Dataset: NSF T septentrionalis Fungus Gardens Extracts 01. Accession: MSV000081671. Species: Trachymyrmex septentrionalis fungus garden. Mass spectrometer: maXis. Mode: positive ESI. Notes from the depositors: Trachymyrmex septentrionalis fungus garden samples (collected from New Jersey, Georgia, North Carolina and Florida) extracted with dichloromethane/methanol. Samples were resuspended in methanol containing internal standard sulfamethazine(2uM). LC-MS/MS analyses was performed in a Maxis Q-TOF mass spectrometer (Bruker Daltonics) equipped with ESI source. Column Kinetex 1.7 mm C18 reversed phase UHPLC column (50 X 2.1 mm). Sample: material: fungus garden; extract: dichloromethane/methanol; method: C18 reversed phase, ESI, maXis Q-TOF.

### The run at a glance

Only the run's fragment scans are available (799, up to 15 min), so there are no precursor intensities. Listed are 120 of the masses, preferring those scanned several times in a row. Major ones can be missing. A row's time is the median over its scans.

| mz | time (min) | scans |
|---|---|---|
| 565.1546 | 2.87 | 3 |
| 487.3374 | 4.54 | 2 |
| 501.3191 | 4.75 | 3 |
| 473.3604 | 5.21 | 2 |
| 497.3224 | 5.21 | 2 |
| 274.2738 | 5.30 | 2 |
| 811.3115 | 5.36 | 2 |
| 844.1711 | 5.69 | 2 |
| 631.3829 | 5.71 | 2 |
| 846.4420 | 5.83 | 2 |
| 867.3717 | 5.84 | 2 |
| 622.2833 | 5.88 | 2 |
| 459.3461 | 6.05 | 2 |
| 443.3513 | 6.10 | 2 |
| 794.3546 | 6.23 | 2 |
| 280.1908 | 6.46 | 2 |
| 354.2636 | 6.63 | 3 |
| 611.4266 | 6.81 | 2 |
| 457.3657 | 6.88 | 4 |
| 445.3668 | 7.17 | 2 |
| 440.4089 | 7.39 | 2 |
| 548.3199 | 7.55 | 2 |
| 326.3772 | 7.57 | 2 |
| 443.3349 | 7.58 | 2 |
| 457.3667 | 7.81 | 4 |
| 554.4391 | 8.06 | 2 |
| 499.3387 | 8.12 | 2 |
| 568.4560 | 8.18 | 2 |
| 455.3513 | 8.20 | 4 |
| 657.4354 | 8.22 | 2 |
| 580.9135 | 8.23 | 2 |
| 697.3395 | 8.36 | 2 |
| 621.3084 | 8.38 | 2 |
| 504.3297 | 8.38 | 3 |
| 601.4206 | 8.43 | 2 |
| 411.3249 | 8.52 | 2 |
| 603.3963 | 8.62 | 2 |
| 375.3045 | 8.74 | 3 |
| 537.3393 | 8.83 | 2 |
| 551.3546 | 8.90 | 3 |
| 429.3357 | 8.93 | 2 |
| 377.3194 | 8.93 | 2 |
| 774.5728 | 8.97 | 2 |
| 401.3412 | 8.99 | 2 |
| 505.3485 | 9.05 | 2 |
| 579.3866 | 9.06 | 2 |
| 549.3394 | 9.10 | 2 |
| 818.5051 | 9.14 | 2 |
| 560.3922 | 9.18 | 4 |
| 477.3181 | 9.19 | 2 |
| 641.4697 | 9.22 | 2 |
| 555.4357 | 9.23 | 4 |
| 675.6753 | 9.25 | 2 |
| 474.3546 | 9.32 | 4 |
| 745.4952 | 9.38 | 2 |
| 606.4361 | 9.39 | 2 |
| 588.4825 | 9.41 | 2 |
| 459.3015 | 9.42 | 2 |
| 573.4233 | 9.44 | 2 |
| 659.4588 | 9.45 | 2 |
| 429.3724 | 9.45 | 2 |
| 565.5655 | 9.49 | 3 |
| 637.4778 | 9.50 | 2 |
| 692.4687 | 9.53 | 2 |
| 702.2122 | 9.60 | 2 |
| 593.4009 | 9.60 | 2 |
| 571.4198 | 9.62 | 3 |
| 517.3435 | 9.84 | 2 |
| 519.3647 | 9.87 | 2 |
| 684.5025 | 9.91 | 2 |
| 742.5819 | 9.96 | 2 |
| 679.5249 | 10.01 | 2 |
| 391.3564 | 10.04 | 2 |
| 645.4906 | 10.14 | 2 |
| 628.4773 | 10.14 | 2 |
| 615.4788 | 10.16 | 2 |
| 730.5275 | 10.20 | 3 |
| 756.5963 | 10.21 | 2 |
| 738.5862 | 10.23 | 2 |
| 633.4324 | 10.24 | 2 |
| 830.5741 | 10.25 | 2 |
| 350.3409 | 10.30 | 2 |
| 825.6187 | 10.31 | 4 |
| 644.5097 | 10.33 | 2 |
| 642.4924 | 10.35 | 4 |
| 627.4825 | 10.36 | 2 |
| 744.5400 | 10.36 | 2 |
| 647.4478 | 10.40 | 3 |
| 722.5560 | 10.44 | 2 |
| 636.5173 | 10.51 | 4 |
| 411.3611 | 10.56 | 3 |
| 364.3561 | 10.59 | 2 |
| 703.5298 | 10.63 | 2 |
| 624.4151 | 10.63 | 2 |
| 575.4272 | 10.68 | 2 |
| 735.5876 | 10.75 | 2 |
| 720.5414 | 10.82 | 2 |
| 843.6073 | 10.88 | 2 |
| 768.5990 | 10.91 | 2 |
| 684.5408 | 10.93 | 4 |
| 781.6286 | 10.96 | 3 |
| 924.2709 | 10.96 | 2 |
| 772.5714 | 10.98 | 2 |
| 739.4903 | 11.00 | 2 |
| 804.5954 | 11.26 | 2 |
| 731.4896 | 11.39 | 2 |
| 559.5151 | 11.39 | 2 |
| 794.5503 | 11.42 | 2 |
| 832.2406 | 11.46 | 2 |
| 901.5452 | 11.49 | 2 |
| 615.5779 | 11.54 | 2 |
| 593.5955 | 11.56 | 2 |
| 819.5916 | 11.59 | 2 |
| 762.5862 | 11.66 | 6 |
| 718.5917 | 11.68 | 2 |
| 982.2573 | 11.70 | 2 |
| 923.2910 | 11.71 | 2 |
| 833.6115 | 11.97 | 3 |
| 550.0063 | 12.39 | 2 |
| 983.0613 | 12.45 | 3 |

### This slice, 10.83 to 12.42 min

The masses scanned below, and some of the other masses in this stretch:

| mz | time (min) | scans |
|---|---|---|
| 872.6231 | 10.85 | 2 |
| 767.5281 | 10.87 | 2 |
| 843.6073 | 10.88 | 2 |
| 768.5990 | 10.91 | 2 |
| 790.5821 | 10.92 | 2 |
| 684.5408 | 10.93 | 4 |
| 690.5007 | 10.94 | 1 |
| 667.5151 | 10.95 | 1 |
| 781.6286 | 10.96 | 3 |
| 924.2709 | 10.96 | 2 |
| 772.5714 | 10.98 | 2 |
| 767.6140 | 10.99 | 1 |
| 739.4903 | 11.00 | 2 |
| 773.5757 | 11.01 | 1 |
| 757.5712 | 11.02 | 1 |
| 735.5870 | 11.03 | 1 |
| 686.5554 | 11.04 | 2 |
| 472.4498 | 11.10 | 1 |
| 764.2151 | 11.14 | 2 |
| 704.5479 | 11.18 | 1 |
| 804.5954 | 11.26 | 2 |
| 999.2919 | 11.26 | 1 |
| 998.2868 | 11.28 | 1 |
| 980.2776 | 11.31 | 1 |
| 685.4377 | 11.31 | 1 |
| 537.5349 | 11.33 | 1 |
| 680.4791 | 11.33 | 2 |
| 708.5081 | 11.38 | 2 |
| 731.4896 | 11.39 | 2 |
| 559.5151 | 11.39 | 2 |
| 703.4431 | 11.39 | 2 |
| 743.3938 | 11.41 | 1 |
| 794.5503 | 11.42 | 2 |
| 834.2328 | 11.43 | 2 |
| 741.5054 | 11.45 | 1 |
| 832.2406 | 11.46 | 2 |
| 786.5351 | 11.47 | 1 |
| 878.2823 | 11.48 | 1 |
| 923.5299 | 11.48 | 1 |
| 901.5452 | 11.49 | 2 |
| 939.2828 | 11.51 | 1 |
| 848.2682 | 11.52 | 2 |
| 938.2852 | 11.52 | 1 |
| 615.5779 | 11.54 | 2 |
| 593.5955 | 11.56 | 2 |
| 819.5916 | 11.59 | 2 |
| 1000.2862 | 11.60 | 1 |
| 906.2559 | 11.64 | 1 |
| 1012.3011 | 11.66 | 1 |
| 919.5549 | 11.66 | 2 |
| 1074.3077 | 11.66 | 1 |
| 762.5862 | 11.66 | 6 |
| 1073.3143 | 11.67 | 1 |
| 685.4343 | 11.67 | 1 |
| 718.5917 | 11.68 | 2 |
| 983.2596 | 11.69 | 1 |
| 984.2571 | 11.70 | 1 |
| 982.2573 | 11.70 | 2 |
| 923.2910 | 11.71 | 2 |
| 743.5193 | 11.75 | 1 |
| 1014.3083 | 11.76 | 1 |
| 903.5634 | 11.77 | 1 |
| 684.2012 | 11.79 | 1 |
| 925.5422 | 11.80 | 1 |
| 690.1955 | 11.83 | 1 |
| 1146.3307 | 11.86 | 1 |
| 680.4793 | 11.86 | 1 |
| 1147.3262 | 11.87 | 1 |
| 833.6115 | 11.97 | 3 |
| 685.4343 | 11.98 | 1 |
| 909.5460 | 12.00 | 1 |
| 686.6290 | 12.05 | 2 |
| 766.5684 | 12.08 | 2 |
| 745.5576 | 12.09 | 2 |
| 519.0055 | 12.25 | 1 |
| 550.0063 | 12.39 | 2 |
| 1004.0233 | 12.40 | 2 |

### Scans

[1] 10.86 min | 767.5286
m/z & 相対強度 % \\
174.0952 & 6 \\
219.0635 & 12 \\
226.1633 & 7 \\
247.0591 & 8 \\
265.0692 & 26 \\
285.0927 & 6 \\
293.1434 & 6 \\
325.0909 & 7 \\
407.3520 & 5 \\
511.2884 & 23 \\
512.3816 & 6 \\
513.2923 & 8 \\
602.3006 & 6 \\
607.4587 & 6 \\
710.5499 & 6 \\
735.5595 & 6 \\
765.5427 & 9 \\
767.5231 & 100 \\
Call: Tentative composition C41H76NaO11+. Another ion of the same compound would help confirm this.

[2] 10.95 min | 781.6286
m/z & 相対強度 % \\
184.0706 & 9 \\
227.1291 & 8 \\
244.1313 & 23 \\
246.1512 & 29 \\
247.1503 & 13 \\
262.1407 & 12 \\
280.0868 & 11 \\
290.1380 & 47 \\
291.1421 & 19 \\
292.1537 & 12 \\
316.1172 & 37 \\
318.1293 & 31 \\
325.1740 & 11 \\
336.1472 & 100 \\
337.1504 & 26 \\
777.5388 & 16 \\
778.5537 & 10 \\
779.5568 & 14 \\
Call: Tentative composition C45H85N2O8+. Another ion of the same compound would help confirm this.

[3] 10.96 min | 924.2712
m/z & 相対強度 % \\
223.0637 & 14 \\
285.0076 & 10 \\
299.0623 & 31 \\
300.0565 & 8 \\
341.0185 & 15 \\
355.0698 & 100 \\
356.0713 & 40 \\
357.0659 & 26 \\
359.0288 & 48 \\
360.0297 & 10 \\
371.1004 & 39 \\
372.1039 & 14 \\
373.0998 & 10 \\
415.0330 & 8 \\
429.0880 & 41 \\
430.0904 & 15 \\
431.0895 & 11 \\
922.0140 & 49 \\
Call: Reads as siloxane background ion.

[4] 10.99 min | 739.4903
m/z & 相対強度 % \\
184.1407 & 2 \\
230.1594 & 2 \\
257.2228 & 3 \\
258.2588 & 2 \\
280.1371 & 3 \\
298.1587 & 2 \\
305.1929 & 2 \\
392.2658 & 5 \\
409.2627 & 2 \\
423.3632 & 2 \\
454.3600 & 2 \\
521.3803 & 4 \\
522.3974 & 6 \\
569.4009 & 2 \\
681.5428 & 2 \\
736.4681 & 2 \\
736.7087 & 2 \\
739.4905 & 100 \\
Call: Tentative composition C41H72O9P+. Another ion of the same compound would help confirm this.

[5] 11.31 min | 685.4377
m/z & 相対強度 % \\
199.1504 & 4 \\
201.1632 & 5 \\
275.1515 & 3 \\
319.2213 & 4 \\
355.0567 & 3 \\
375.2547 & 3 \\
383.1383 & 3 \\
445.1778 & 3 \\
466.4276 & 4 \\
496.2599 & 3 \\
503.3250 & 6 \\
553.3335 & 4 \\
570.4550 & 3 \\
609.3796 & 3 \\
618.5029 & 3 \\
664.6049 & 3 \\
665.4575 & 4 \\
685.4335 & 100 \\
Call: Tentative composition C42H63NaO4P+. This scan alone may not settle the call.

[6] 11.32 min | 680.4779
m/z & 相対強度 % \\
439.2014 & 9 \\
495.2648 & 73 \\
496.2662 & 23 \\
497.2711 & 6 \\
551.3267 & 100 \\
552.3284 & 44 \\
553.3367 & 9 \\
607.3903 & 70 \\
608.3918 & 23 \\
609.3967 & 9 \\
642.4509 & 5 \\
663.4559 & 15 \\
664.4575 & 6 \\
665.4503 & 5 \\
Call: [M+NH4]+ of C42H63O4P, probably Tris(2,4-di-tert-butylphenyl)phosphate, CC(C)(C)c1ccc(OP(=O)(Oc2ccc(C(C)(C)C)cc2C(C)(C)C)Oc2ccc(C(C)(C)C)cc2C(C)(C)C)c(C(C)(C)C)c1. Likely class: Organic phosphoric acids and derivatives.
Candidates for C42H63O4P [M+NH4]+, with the chance of each: 0.79 Tris(2,4-di-tert-butylphenyl)phosphate, CC(C)(C)c1ccc(OP(=O)(Oc2ccc(C(C)(C)C)cc2C(C)(C)C)Oc2ccc(C(C)(C)C)cc2C(C)(C)C)c(C(C)(C)C)c1 | 0.21 something else
Annotated peaks: 439.2014 C26H32O4P+ | 495.2648 C30H40O4P+ | 551.3267 C34H48O4P+ | 607.3903 C38H56O4P+ | 663.4559 C42H64O4P+

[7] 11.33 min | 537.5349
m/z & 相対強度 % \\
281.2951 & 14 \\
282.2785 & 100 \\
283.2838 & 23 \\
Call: Tentatively N-[2-(hexadecanoylamino)ethyl]hexadecanamide, CCCCCCCCCCCCCCCC(=O)NCCNC(=O)CCCCCCCCCCCCCCC or a related isomer (C34H68N2O2, [M+H]+). This scan alone may not settle the call.
Annotated peaks: 281.2951 C18H37N2+ | 282.2785 C18H36NO+

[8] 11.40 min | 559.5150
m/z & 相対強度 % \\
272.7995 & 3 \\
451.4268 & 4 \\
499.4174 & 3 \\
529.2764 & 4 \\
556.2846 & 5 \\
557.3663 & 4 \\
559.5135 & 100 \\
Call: Comes out with scan 7, and together they fit one molecule, C34H68N2O2, as [M+H]+ there and [M+Na]+ here. The ion is then C34H68N2NaO2+.

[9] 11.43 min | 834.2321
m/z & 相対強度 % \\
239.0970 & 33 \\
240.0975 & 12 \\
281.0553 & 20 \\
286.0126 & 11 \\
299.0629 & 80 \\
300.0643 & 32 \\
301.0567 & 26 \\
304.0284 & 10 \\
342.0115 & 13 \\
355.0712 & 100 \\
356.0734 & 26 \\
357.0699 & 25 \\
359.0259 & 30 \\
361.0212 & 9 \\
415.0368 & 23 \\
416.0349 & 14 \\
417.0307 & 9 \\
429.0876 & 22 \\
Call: Reads as siloxane background ion.

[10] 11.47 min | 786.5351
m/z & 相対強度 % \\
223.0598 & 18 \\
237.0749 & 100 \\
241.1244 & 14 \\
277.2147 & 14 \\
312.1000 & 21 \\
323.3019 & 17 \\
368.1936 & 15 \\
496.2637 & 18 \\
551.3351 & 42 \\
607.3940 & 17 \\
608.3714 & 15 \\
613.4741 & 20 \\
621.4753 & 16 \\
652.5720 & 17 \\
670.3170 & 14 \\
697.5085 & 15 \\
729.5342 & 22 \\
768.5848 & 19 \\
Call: Tentative composition C41H79NaO10P+.

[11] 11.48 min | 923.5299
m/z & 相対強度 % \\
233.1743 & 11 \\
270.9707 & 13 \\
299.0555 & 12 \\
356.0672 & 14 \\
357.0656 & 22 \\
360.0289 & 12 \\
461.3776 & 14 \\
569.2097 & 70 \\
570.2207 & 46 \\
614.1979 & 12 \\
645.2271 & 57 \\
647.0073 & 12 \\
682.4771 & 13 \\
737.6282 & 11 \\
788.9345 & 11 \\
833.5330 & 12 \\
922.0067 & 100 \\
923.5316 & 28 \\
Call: Tentative composition C55H72N4NaO7+. This scan alone may not settle the call.

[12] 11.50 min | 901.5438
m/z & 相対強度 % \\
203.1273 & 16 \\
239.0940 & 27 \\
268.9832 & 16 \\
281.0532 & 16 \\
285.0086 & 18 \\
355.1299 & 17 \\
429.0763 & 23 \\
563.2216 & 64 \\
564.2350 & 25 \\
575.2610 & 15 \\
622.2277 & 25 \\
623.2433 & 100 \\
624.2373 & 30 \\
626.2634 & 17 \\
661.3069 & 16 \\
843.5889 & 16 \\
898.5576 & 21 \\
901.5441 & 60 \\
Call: Tentative composition C55H73N4O7+. This scan alone may not settle the call.

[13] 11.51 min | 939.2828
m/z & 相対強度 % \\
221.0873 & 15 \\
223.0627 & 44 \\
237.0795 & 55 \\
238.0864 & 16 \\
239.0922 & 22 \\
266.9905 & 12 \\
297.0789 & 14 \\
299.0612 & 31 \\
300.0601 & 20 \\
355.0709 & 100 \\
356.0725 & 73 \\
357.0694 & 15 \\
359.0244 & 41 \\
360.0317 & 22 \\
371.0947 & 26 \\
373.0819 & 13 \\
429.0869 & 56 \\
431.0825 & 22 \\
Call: Reads as siloxane background ion.

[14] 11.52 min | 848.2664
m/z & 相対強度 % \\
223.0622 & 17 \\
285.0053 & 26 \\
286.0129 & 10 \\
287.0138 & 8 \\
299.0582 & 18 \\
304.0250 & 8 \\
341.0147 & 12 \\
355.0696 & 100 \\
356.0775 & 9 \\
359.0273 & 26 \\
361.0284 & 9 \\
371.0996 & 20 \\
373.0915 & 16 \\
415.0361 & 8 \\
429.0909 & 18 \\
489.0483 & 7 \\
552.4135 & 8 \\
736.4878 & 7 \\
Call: Reads as siloxane background ion. This scan alone may not settle the call.

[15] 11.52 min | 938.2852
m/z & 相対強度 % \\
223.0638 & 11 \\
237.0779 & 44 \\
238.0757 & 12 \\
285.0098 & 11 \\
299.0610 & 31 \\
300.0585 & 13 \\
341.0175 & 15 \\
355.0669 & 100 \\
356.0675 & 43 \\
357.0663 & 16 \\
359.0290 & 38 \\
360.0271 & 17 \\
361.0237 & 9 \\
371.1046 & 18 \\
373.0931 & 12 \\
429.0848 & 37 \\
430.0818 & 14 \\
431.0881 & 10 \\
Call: Reads as siloxane background ion.

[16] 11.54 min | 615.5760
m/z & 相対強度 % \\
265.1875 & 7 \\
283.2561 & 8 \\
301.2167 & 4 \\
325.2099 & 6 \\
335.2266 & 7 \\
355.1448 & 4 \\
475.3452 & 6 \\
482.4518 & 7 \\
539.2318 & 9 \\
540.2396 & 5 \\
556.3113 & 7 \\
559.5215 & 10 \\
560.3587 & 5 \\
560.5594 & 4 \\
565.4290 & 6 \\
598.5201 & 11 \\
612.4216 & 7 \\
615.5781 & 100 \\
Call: Tentative composition C38H76N2NaO2+. Another ion of the same compound would help confirm this.

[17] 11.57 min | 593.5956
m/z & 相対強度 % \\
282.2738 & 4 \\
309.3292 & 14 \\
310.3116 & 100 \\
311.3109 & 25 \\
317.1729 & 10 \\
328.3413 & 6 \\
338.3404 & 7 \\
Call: Tentatively CCCCCCCCCCCCCCCCCC(=O)NCCNC(=O)CCCCCCCCCCCCCCCCC or a related isomer (C38H76N2O2, [M+H]+). This scan alone may not settle the call.
Annotated peaks: 310.3116 C20H40NO+ | 338.3404 C22H44NO+

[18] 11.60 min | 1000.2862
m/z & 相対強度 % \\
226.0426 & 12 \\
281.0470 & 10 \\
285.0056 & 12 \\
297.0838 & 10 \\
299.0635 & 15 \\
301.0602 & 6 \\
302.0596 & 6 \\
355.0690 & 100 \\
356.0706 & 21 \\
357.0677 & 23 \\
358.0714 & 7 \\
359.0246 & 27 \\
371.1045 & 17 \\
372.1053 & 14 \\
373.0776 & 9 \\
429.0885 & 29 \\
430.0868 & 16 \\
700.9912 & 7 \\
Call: Reads as siloxane background ion. This scan alone may not settle the call.

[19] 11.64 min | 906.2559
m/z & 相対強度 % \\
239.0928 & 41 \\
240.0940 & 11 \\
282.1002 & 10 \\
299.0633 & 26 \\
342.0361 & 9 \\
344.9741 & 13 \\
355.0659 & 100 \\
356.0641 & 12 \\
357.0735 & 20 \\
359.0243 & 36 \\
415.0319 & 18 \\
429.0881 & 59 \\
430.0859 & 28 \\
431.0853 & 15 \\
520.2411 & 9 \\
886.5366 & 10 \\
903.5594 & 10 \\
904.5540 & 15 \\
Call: Reads as siloxane background ion. This scan alone may not settle the call.

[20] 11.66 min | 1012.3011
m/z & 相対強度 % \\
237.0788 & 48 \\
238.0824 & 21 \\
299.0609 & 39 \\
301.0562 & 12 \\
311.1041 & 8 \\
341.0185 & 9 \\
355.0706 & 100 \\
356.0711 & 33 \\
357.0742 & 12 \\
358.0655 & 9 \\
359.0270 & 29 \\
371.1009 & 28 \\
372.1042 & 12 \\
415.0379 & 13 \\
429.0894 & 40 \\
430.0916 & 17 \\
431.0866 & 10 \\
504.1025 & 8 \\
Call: Reads as siloxane background ion.

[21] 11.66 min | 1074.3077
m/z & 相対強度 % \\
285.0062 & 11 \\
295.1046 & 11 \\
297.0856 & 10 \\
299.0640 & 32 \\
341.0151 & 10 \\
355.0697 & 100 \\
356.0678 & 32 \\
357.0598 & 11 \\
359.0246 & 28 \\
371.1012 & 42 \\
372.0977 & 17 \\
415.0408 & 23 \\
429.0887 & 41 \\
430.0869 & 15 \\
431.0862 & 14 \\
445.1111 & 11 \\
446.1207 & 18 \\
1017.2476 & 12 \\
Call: Reads as siloxane background ion.

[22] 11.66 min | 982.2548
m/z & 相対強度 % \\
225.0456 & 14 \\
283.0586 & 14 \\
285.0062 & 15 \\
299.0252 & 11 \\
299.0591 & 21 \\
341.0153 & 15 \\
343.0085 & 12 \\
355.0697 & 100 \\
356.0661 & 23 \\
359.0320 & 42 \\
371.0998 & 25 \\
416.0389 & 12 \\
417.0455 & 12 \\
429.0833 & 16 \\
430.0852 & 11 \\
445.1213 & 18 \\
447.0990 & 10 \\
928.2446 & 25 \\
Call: Reads as siloxane background ion.

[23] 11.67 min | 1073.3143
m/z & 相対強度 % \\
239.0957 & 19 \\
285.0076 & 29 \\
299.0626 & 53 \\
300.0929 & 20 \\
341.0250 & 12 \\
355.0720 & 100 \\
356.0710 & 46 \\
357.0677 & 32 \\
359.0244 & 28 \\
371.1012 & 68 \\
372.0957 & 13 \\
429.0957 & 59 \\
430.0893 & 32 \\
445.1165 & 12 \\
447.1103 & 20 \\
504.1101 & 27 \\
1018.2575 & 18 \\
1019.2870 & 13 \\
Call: Reads as siloxane background ion.

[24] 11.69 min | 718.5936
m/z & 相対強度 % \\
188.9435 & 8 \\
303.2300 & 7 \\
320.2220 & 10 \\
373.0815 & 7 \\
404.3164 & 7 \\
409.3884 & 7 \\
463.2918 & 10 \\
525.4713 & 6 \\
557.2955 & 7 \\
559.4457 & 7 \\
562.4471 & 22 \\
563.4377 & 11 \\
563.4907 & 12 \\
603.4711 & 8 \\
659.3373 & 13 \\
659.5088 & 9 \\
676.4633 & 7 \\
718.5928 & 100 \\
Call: Tentative composition C42H81NNaO6+. Another ion of the same compound would help confirm this.

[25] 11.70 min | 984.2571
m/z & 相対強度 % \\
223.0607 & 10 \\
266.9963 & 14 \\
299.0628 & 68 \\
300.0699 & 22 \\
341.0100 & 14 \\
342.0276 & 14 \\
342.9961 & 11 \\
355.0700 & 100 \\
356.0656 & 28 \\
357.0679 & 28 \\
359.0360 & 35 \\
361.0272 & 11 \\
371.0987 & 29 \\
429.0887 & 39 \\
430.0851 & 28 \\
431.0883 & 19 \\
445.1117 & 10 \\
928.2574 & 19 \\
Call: Reads as siloxane background ion. This scan alone may not settle the call.

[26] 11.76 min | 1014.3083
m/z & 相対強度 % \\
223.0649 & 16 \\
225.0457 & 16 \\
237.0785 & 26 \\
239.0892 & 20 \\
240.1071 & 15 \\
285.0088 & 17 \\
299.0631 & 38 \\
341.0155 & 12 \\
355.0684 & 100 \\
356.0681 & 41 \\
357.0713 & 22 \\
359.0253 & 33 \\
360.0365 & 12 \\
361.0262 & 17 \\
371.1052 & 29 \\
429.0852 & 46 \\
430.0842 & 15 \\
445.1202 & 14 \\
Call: Reads as siloxane background ion.

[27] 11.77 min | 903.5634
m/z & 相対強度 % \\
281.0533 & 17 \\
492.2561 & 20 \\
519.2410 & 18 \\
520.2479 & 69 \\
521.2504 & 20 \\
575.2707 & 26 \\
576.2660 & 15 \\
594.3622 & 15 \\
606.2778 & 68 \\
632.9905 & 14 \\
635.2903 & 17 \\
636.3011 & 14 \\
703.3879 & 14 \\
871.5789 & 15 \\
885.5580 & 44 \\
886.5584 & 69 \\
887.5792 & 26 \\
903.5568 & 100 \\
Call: Composition C55H75N4O7+; not identified further. This scan alone may not settle the call.
Annotated peaks: 281.0533 C12H11NO7+• | 520.2479 C34H34NO4+ | 594.3622 C42H46N2O+• | 635.2903 C39H41NO7+• | 703.3879 C43H51N4O5+ | 886.5584 C55H74N4O6+• | 903.5568 precursor

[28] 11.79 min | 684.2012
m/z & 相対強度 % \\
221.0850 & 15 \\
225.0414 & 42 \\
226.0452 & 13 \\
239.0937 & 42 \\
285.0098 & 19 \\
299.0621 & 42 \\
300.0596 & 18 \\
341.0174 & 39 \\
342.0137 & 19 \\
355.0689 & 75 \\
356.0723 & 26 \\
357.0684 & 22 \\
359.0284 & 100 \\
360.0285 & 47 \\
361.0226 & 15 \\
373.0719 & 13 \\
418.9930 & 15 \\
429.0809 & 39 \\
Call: Reads as siloxane background ion.

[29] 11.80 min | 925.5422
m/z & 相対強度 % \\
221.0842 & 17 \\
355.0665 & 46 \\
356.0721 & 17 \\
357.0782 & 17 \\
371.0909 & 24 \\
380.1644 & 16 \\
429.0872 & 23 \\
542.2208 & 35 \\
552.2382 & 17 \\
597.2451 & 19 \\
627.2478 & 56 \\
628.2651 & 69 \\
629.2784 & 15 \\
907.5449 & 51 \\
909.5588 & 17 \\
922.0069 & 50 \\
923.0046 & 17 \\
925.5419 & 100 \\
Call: Tentatively C=Cc1c(C)c2cc3nc(c4c5nc(cc6[nH]c(cc1[nH]2)c(C)c6CC)C(C)=C5C(=O)OC4(O)C(=O)OC)C(CCC(=O)OCC=C(C)CCCC(C)CCCC(C)CCCC(C)C)C3C or a related isomer (C55H74N4O7, [M+Na]+). This scan alone may not settle the call.
Annotated peaks: 221.0842 C15H11NO+• | 355.0665 C16H11N4O6+ | 380.1644 C26H22NO2+ | 542.2208 C35H30N2O4+• | 552.2382 C34H34NO6+ | 597.2451 C35H34N4NaO4+ | 627.2478 C37H36N2NaO6+ | 628.2651 C38H39NNaO6+ | 629.2784 C40H39NO6+• | 925.5419 precursor

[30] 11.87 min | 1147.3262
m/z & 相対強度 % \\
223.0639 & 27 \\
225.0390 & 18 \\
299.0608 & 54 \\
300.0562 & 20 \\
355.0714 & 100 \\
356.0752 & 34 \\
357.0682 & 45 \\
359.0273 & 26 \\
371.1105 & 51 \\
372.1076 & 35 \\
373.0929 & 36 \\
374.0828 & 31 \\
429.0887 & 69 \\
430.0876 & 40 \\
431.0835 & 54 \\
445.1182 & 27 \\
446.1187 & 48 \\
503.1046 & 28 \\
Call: Reads as siloxane background ion.

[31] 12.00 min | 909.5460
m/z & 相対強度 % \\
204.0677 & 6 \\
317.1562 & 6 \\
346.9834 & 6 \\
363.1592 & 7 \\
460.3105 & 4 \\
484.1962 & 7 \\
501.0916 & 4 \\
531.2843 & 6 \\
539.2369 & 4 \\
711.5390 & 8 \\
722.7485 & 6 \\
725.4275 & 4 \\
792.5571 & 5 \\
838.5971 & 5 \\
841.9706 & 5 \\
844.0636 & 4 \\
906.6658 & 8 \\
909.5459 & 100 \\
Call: Tentative composition C55H74N4NaO6+. Another ion of the same compound would help confirm this.

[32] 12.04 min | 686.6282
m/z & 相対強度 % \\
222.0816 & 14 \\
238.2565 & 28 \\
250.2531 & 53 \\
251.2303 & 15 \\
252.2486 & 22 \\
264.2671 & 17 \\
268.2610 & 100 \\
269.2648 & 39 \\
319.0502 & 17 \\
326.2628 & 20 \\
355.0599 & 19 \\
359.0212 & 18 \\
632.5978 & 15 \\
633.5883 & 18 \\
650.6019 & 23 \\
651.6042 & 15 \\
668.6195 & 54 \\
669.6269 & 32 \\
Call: Losses from the precursor: H2O to 668.6195, 3 H2O to 632.5978.

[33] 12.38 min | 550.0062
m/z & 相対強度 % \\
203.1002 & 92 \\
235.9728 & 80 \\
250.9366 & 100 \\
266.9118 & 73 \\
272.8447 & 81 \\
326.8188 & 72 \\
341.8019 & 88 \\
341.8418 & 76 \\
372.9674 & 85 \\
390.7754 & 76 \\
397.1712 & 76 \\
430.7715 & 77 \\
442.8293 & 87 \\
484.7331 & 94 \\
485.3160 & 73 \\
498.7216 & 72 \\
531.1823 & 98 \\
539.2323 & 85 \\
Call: Reads as inorganic or metal-containing ion.

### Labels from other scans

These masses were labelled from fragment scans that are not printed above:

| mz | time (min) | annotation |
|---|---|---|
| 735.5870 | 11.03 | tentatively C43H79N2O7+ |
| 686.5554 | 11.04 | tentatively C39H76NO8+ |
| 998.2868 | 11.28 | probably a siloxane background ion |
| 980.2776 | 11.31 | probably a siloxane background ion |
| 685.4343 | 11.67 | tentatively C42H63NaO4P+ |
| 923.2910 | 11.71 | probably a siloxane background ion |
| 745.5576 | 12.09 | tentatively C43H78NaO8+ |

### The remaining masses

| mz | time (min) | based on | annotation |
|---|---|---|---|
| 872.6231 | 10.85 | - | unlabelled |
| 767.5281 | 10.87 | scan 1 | tentatively C41H76NaO11+ |
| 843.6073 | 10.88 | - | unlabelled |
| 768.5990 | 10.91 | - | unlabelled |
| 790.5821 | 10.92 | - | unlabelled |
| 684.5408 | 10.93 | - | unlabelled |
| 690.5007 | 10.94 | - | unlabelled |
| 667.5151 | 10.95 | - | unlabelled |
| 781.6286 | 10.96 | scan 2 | tentatively C45H85N2O8+ |
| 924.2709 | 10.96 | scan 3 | probably a siloxane background ion |
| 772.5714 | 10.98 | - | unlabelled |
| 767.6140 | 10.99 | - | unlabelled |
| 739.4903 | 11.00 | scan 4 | tentatively C41H72O9P+ |
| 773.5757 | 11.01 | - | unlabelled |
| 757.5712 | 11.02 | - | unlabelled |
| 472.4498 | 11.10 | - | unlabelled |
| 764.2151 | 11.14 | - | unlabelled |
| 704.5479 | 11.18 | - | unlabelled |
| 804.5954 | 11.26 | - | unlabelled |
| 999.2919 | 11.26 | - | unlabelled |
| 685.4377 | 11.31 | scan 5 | tentatively C42H63NaO4P+ |
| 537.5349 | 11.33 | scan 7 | tentatively N-[2-(hexadecanoylamino)ethyl]hexadecanamide or an isomer, C34H68N2O2 [M+H]+, usually a lab contaminant |
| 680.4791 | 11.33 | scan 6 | likely Tris(2,4-di-tert-butylphenyl)phosphate, C42H63O4P [M+NH4]+, usually a lab contaminant |
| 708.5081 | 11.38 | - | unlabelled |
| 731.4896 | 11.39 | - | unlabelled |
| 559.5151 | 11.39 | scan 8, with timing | probably [M+Na]+ of the molecule that gives 537.5349 (tentatively N-[2-(hexadecanoylamino)ethyl]hexadecanamide or an isomer), usually a lab contaminant |
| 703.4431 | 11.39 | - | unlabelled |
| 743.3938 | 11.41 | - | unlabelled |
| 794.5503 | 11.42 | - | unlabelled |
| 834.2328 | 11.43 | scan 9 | probably a siloxane background ion |
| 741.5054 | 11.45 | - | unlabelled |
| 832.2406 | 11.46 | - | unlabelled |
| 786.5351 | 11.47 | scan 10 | perhaps an isotope peak of C41H79NaO10P+ |
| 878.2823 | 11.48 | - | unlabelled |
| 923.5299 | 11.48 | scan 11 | tentatively C55H72N4NaO7+ |
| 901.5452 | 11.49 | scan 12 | tentatively C55H73N4O7+ |
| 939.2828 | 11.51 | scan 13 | probably a siloxane background ion |
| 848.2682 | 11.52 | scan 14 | probably a siloxane background ion |
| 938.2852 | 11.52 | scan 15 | probably a siloxane background ion |
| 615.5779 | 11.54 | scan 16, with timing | probably [M+Na]+ of the molecule that gives 593.5955 (C38H76N2O2), usually a lab contaminant |
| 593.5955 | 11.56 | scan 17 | tentatively CCCCCCCCCCCCCCCCCC(=O)NCCNC(=O)CCCCCCCCCCCCCCCCC or an isomer, C38H76N2O2 [M+H]+, usually a lab contaminant |
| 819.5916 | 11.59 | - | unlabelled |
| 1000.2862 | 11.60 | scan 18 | probably a siloxane background ion |
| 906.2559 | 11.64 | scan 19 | probably a siloxane background ion |
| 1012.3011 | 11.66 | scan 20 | probably a siloxane background ion |
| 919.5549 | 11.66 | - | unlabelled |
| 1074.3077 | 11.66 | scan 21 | probably a siloxane background ion |
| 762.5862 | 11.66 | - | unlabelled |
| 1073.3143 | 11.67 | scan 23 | probably a siloxane background ion |
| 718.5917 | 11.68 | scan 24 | tentatively C42H81NNaO6+ |
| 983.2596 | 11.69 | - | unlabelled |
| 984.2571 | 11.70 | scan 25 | probably a siloxane background ion |
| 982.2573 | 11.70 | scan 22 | probably a siloxane background ion |
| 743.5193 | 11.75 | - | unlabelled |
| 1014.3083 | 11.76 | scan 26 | probably a siloxane background ion |
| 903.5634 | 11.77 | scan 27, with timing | probably [M+H]+ of the molecule that gives 925.5422 (C55H74N4O7) |
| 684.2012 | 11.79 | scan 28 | probably a siloxane background ion |
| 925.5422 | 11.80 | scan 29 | tentatively C=Cc1c(C)c2cc3nc(c4c5nc(cc6[nH]c(cc1[nH]2)c(C)c6CC)C(C)=C5C(=O)OC4(O)C(=O)OC)C(CCC(=O)OCC=C(C)CCCC(C)CCCC(C)CCCC(C)C)C3C or an isomer, C55H74N4O7 [M+Na]+ |
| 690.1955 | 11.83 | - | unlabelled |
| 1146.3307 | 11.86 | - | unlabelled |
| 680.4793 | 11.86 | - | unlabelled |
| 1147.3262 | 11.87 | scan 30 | probably a siloxane background ion |
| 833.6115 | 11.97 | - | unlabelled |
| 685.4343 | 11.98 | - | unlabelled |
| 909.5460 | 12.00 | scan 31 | tentatively C55H74N4NaO6+ |
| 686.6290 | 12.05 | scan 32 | unlabelled |
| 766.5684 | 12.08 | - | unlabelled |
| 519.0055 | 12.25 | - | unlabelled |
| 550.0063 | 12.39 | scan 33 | probably an inorganic or metal-containing ion |
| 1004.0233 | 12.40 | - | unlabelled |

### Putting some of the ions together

- At 11.33 min, 2 masses probably come from one molecule, tentatively N-[2-(hexadecanoylamino)ethyl]hexadecanamide or an isomer (C34H68N2O2), usually a lab contaminant: 537.5349 [M+H]+ and 559.5151 [M+Na]+.
- At 11.56 min, 2 masses probably come from one molecule, tentatively CCCCCCCCCCCCCCCCCC(=O)NCCNC(=O)CCCCCCCCCCCCCCCCC or an isomer (C38H76N2O2), usually a lab contaminant: 593.5955 [M+H]+ and 615.5779 [M+Na]+.
- At 11.80 min, 2 masses probably come from one molecule, tentatively C=Cc1c(C)c2cc3nc(c4c5nc(cc6[nH]c(cc1[nH]2)c(C)c6CC)C(C)=C5C(=O)OC4(O)C(=O)OC)C(CCC(=O)OCC=C(C)CCCC(C)CCCC(C)CCCC(C)C)C3C or an isomer (C55H74N4O7): 925.5422 [M+Na]+ and 903.5634 [M+H]+.